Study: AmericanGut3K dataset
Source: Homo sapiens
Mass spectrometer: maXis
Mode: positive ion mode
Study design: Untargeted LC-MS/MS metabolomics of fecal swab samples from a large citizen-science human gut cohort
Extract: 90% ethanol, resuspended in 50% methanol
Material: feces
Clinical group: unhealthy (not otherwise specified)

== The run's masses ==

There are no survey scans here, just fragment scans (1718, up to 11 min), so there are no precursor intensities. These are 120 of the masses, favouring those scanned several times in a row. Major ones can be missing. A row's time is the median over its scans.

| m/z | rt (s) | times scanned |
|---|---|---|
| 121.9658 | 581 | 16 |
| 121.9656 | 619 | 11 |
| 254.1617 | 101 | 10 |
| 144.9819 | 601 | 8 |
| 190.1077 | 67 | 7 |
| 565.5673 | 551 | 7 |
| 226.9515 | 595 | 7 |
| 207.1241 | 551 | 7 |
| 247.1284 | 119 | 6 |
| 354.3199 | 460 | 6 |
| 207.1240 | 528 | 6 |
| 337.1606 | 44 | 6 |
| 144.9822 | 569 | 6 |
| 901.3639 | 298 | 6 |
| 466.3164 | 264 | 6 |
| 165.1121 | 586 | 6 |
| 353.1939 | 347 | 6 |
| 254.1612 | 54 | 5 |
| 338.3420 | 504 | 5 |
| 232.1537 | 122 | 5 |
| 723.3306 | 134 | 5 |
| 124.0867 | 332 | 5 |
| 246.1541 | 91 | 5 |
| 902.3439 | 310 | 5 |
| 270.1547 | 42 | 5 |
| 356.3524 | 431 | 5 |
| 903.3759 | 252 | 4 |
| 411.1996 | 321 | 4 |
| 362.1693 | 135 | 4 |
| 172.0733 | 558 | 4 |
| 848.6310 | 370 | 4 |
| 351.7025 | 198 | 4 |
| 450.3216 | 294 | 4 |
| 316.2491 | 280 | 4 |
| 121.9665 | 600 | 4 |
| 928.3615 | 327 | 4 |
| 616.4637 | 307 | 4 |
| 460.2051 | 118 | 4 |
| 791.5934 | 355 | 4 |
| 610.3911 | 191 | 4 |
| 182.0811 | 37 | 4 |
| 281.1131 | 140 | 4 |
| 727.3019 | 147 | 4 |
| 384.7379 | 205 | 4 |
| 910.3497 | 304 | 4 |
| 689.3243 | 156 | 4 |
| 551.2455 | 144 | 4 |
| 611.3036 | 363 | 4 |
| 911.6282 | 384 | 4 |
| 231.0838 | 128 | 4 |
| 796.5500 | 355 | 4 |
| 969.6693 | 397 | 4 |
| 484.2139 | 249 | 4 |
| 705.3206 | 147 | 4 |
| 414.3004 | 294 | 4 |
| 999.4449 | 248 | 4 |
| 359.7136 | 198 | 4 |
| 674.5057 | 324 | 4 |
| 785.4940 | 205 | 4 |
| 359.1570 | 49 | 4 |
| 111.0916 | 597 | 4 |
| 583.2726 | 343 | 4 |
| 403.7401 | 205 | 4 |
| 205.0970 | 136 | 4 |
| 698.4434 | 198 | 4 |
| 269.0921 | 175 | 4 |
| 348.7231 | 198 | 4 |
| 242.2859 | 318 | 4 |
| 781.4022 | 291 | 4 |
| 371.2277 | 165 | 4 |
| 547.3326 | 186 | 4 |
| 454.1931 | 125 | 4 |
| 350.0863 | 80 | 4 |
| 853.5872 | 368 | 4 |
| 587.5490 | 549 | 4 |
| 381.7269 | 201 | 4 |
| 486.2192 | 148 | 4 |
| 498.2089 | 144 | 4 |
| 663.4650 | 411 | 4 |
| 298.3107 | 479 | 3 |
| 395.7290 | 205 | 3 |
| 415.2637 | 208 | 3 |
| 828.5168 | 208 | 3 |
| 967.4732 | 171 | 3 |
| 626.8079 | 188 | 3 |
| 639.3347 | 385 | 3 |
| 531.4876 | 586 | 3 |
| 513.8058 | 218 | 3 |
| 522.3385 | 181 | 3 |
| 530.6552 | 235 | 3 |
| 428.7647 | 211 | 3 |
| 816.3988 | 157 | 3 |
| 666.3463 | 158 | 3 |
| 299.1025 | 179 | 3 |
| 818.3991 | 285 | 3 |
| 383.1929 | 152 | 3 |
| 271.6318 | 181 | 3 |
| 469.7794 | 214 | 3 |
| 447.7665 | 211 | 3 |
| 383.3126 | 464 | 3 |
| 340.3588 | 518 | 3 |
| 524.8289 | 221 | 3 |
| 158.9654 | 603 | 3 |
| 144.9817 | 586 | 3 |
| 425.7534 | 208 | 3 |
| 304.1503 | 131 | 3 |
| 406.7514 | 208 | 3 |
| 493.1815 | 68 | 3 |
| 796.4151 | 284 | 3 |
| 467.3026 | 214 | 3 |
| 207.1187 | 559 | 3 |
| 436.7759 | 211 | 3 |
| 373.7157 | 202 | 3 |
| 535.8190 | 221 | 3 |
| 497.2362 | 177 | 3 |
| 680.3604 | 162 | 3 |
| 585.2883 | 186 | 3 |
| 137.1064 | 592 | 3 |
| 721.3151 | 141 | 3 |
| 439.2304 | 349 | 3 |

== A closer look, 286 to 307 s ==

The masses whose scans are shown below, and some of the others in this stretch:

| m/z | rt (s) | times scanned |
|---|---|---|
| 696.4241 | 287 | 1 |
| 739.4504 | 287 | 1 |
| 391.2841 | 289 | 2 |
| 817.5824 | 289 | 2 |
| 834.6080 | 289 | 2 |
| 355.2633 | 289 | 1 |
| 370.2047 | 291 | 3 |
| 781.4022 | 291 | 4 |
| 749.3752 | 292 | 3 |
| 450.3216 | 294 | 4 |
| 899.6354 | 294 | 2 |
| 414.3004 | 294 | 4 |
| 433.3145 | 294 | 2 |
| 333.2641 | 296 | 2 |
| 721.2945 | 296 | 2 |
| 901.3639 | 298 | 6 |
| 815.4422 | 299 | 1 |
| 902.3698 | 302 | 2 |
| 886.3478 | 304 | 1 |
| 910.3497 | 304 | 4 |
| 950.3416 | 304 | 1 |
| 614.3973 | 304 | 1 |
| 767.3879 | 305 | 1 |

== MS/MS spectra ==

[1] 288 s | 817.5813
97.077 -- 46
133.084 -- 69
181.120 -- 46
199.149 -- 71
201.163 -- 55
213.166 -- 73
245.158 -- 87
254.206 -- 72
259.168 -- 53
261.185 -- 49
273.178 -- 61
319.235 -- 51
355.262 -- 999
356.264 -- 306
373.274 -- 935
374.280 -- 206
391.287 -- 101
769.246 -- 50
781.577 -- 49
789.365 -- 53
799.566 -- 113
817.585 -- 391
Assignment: Ion formula C48H81O10+; adduct and structure open. Estimated probability 1.00. Class: Steroids and steroid derivatives.
Fragment ions:
m/z 817.585 C48H81O10+ precursor
m/z 799.566 C48H79O9+ loss of H2O
m/z 373.274 C24H37O3+
m/z 355.262 C24H35O2+
m/z 261.185 C17H25O2+
m/z 259.168 C17H23O2+
m/z 201.163 C15H21+

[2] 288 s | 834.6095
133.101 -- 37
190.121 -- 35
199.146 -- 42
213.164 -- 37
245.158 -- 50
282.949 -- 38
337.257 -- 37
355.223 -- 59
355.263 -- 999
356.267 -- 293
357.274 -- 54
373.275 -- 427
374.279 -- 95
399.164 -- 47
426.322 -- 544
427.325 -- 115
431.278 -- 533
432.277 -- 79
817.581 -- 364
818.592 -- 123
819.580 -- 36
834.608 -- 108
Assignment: Ion formula C48H84NO10+; adduct and structure open. Estimated probability 0.97. Class: Steroids and steroid derivatives.
Fragment ions:
m/z 834.608 C48H84NO10+ precursor
m/z 818.592 C48H82O10+•
m/z 817.581 C48H81O10+ loss of NH3
m/z 431.278 C26H39O5+
m/z 426.322 C24H44NO5+
m/z 399.164 C19H27O9+
m/z 373.275 C27H35N+•
m/z 355.263 C24H35O2+

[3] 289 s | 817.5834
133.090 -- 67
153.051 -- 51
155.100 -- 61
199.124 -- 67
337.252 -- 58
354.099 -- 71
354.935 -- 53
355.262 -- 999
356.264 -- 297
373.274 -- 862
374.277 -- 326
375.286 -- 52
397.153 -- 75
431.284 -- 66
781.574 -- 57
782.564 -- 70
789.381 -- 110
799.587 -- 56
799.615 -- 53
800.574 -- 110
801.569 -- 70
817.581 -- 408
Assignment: Ion formula C48H81O10+; adduct and structure open. Estimated probability 0.94.
Fragment ions:
m/z 817.581 C48H81O10+ precursor
m/z 373.274 C24H37O3+
m/z 355.262 C24H35O2+
m/z 337.252 C24H33O+

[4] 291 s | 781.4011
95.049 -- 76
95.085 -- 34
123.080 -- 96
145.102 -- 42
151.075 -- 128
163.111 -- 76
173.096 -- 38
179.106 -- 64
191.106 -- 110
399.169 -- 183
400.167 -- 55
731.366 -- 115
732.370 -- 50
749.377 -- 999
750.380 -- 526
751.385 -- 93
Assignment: Tentatively 25-O-Desacetyl rifabutin, COC1C=COC2(C)Oc3c(C)c(O)c4c(O)c(c(C=NN5CCN(C)CC5)c(O)c4c3C2=O)NC(=O)C(C)=CC=CC(C)C(O)C(C)C(O)C(C)C(O)C1C (C41H56N4O11, [M+H]+). Estimated probability 0.67.
Structure candidates for C41H56N4O11 [M+H]+, most likely first:
25-O-Desacetyl rifabutin, COC1C=COC2(C)Oc3c(C)c(O)c4c(O)c(c(C=NN5CCN(C)CC5)c(O)c4c3C2=O)NC(=O)C(C)=CC=CC(C)C(O)C(C)C(O)C(C)C(O)C1C (67%)
other (33%)
Fragment ions:
m/z 750.380 C40H54N4O10+•
m/z 749.377 C40H53N4O10+ loss of CH4O
m/z 731.366 C40H51N4O9+
m/z 399.169 C25H23N2O3+
m/z 191.106 C12H15O2+
m/z 179.106 C11H15O2+
m/z 163.111 C11H15O+
m/z 151.075 C9H11O2+
m/z 145.102 C11H13+
m/z 123.080 C8H11O+
m/z 95.049 C6H7O+

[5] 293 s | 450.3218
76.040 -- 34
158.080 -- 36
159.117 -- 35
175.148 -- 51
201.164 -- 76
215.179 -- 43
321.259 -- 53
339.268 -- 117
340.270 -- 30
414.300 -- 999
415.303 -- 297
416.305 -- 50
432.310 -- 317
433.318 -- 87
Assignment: Neutral formula C26H43NO5 ([M+H]+); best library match Glycoursodeoxycholic acid, SMILES CC(CCC(=O)NCC(=O)O)C1CCC2C3C(O)CC4CC(O)CCC4(C)C3CCC12C.
Fragment ions:
m/z 432.310 C26H42NO4+ loss of H2O
m/z 414.300 C26H40NO3+ loss of 2 H2O
m/z 339.268 C24H35O+
m/z 215.179 C16H23+
m/z 201.164 C15H21+
m/z 175.148 C13H19+
m/z 158.080 C7H12NO3+ (*C(C)CCC(=O)NCC(=O)O)

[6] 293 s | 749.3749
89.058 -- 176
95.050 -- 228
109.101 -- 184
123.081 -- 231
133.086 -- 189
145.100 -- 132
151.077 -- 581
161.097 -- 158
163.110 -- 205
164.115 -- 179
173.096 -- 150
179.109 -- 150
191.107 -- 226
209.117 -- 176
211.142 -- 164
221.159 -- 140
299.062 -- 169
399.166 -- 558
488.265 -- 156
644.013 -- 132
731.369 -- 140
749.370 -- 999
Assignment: Small ions: 133.086 C6H13O3+, 123.081 C8H11O+, 109.101 C8H13+. Often a marker: 133.086 (polyethylene glycol unit); isomers are possible.

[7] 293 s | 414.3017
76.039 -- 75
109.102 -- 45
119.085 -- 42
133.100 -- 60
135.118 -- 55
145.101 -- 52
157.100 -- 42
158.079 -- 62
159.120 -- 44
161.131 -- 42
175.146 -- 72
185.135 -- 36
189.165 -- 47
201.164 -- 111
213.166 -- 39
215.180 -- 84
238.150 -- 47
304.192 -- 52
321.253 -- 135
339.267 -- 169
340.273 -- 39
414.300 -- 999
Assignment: Ion formula C26H40NO3+; adduct and structure open. A better scan would help confirm this.

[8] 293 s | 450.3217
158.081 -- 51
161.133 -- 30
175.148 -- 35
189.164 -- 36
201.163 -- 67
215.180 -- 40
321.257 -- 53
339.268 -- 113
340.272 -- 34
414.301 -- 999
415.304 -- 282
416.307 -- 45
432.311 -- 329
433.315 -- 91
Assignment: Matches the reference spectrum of Glycoursodeoxycholic acid. Formula C26H43NO5, ion [M+H]+, structure CC(CCC(=O)NCC(=O)O)C1CCC2C3C(O)CC4CC(O)CCC4(C)C3CCC12C. Class: Lipids and lipid-like molecules > Steroids and steroid derivatives.
Fragment ions:
m/z 432.311 C26H42NO4+ loss of H2O
m/z 414.301 C26H40NO3+ loss of 2 H2O
m/z 339.268 C24H35O+
m/z 321.257 C24H33+
m/z 215.180 C16H23+
m/z 201.163 C15H21+
m/z 189.164 C14H21+
m/z 175.148 C13H19+
m/z 161.133 C12H17+
m/z 158.081 C7H12NO3+ (*C(C)CCC(=O)NCC(=O)O)

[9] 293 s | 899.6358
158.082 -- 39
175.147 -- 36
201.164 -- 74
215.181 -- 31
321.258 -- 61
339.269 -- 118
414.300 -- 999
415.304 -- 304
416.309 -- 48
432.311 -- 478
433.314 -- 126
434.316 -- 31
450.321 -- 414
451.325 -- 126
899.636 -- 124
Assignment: Appears at about the same time as scan 5, and together they fit one molecule, C26H43NO5, as [M+H]+ there and [2M+H]+ here. The ion is then C52H87N2O10+.
Fragment ions:
m/z 899.636 C52H87N2O10+ precursor
m/z 450.321 C26H44NO5+
m/z 432.311 C26H42NO4+
m/z 414.300 C26H40NO3+
m/z 339.269 C24H35O+
m/z 321.258 C24H33+
m/z 201.164 C15H21+

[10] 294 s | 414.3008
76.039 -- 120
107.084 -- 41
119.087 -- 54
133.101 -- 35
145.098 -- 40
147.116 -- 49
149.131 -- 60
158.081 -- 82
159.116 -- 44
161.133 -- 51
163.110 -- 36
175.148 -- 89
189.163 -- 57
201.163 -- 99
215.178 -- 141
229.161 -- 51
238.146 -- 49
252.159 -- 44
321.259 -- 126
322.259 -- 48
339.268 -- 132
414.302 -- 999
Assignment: Ion formula C26H40NO3+; adduct and structure open. A better scan would help confirm this.

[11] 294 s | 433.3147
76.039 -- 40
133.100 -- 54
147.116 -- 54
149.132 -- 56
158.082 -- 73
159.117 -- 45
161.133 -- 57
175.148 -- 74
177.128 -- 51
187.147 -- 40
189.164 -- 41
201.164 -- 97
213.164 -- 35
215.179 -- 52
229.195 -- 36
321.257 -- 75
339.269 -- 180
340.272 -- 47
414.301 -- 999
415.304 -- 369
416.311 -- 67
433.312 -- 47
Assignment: Ion formula C23H45O7+; adduct and structure open. Possibly formed in the source.

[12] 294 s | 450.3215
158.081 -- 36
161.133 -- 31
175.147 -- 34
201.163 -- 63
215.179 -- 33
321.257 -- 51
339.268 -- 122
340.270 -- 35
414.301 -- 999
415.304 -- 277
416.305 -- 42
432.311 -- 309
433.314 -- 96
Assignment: [M+H]+ of Glycoursodeoxycholic acid (C26H43NO5); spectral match. CC(CCC(=O)NCC(=O)O)C1CCC2C3C(O)CC4CC(O)CCC4(C)C3CCC12C Regioisomers cannot be ruled out by MS2. Compound class: Lipids and lipid-like molecules / Steroids and steroid derivatives.
Fragment ions:
m/z 432.311 C26H42NO4+ loss of H2O
m/z 414.301 C26H40NO3+ loss of 2 H2O
m/z 339.268 C24H35O+
m/z 321.257 C24H33+
m/z 215.179 C16H23+
m/z 201.163 C15H21+
m/z 175.147 C13H19+
m/z 161.133 C12H17+
m/z 158.081 C7H12NO3+ (*C(C)CCC(=O)NCC(=O)O)

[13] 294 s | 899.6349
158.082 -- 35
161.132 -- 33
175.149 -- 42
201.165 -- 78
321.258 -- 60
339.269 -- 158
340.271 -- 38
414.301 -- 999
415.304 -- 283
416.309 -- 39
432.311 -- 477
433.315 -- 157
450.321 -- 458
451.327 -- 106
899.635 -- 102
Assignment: Appears at about the same time as scan 5, and together they fit one molecule, C26H43NO5, as [M+H]+ there and [2M+H]+ here. So this ion is probably C52H87N2O10+.
Fragment ions:
m/z 899.635 C52H87N2O10+ precursor
m/z 451.327 C23H47O8+
m/z 450.321 C26H44NO5+
m/z 432.311 C26H42NO4+
m/z 414.301 C26H40NO3+
m/z 339.269 C24H35O+
m/z 321.258 C24H33+

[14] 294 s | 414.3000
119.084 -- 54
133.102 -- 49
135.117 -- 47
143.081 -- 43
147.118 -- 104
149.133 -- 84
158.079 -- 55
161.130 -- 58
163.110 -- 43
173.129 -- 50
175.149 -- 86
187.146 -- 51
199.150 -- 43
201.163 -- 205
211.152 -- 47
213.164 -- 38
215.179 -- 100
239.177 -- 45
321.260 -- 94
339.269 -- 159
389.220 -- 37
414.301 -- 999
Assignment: Ion formula C26H40NO3+; adduct and structure open. Possibly formed in the source.

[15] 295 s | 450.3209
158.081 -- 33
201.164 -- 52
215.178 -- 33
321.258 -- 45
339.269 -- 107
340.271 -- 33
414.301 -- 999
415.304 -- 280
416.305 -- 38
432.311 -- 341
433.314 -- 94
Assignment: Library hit: Glycoursodeoxycholic acid; C26H43NO5; [M+H]+; CC(CCC(=O)NCC(=O)O)C1CCC2C3C(O)CC4CC(O)CCC4(C)C3CCC12C. Alternative with the same formula: Glycohyodeoxycholic acid (CC(CCC(=O)NCC(=O)O)C1CCC2C3CC(O)C4CC(O)CCC4(C)C3CCC12C).
Fragment ions:
m/z 432.311 C26H42NO4+ loss of H2O
m/z 414.301 C26H40NO3+ loss of 2 H2O
m/z 339.269 C24H35O+
m/z 321.258 C24H33+
m/z 215.178 C16H23+
m/z 201.164 C15H21+
m/z 158.081 C7H12NO3+

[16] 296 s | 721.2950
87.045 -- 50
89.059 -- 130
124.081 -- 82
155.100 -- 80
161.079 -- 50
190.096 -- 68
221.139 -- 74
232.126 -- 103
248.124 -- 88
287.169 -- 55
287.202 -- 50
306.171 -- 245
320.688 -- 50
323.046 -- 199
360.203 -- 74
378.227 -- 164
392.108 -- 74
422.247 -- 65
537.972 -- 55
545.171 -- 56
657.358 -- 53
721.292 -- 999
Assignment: Small ions: 89.059 C4H9O2+. Often a marker: 89.059 (polyethylene glycol unit); isomers are possible.

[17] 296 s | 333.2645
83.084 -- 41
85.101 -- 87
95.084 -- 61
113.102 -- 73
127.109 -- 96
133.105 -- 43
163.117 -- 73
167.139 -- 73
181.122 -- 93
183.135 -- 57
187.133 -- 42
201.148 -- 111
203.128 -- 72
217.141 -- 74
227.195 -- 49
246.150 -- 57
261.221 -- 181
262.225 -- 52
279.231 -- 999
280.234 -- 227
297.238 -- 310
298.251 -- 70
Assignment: Ion C18H37O5+, likely [M+H]+ of C18H36O5; structure open. Estimated probability 0.74.
Structure candidates for C18H36O5 [M+H]+, most likely first:
Isophloionolic acid, O=C(O)CCCCCCCC(O)C(O)CCCCCCCCO (14%)
9,10,13-trihydroxystearic acid, CCCCCC(O)CCC(O)C(O)CCCCCCCC(=O)O (5%)
9,10,12-trihydroxyoctadecanoic acid, CCCCCCC(O)CC(O)C(O)CCCCCCCC(=O)O (5%)
other (76%)
Fragment ions:
m/z 279.231 C18H31O2+ loss of 3 H2O
m/z 261.221 C18H29O+
m/z 201.148 C11H21O3+
m/z 187.133 C10H19O3+
m/z 181.122 C11H17O2+
m/z 85.101 C6H13+

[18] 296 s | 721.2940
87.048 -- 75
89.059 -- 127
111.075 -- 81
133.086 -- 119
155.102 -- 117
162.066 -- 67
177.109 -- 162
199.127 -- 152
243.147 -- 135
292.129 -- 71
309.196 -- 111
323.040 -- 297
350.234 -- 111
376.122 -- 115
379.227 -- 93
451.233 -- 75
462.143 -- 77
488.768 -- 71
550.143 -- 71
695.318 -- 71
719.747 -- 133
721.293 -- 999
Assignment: Small ions: 133.086 C6H13O3+, 89.059 C4H9O2+. Often a marker: 133.086 (polyethylene glycol unit), 89.059 (polyethylene glycol unit); isomers are possible.

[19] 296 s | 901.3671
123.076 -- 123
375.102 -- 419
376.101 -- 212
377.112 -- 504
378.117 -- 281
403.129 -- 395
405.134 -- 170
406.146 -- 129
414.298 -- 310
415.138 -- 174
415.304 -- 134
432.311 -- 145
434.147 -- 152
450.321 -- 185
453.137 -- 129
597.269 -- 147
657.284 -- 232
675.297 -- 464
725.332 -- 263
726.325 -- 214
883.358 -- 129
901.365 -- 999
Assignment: Neutral losses: H2O to 883.358, C6H8O6 to 725.332.

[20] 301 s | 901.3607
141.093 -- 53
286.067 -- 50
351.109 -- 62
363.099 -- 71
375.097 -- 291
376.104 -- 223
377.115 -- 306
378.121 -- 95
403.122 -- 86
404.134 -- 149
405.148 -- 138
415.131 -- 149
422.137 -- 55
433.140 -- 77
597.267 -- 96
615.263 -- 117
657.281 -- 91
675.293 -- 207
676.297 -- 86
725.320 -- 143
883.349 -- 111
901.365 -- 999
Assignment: Neutral losses: H2O to 883.349.

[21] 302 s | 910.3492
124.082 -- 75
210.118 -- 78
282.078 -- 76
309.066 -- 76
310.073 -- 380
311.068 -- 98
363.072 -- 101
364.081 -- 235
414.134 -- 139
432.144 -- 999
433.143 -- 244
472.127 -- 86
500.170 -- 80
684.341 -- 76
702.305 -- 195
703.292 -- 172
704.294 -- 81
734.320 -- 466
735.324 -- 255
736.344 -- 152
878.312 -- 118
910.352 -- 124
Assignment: No confident match or formula.

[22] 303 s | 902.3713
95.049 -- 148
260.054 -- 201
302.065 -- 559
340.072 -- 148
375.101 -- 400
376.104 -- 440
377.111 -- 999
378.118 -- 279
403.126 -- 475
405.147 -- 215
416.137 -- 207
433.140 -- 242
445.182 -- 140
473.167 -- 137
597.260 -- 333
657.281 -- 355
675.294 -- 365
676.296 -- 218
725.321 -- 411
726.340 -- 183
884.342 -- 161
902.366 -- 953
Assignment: Neutral losses: C6H8O6 to 726.340. Small ions: 95.049 C6H7O+.

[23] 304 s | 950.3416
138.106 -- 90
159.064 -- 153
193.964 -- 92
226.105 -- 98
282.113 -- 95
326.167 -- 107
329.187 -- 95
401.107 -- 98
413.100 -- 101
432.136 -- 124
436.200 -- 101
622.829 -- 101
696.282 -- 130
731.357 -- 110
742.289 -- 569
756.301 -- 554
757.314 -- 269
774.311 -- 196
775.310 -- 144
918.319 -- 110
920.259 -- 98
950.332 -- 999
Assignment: Neutral losses: C6H8O6 to 774.311.

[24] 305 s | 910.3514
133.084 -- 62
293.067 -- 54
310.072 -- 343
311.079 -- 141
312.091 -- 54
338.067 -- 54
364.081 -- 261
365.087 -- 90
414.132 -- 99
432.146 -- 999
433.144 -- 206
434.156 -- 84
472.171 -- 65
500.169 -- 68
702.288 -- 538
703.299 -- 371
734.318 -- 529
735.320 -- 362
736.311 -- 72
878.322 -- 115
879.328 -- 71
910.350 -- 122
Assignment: Neutral losses: CH4O to 878.322, C6H8O6 to 734.318.

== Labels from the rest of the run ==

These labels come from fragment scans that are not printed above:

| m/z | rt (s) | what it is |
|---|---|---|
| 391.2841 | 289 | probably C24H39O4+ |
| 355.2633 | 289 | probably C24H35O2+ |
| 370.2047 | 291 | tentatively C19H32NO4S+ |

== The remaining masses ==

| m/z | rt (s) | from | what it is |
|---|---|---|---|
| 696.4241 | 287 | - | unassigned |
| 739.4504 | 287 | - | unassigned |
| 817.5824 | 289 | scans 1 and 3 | C48H81O10+ |
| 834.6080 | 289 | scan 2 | C48H84NO10+ |
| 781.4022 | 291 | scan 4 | tentatively 25-O-Desacetyl rifabutin, C41H56N4O11 [M+H]+ |
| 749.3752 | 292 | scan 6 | unassigned |
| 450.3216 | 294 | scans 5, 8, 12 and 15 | putatively Glycoursodeoxycholic acid, C26H43NO5 [M+H]+ |
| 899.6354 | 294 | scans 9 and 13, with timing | probably [2M+H]+ of the molecule that gives 450.3216 (putatively Glycoursodeoxycholic acid) |
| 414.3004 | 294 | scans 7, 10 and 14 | probably C26H40NO3+ |
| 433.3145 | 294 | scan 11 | probably C23H45O7+ |
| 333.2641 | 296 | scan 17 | probably C18H36O5 [M+H]+ |
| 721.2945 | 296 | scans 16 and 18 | unassigned |
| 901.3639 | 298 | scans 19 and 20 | unassigned |
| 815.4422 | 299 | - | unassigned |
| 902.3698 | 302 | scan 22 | unassigned |
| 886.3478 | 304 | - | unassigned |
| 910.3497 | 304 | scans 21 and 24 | unassigned |
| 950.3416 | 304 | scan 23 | unassigned |
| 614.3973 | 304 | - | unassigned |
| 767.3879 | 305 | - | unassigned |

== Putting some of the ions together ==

- At 294 s, 2 masses probably come from one molecule, putatively Glycoursodeoxycholic acid (C26H43NO5): 450.3216 [M+H]+ and 899.6354 [2M+H]+.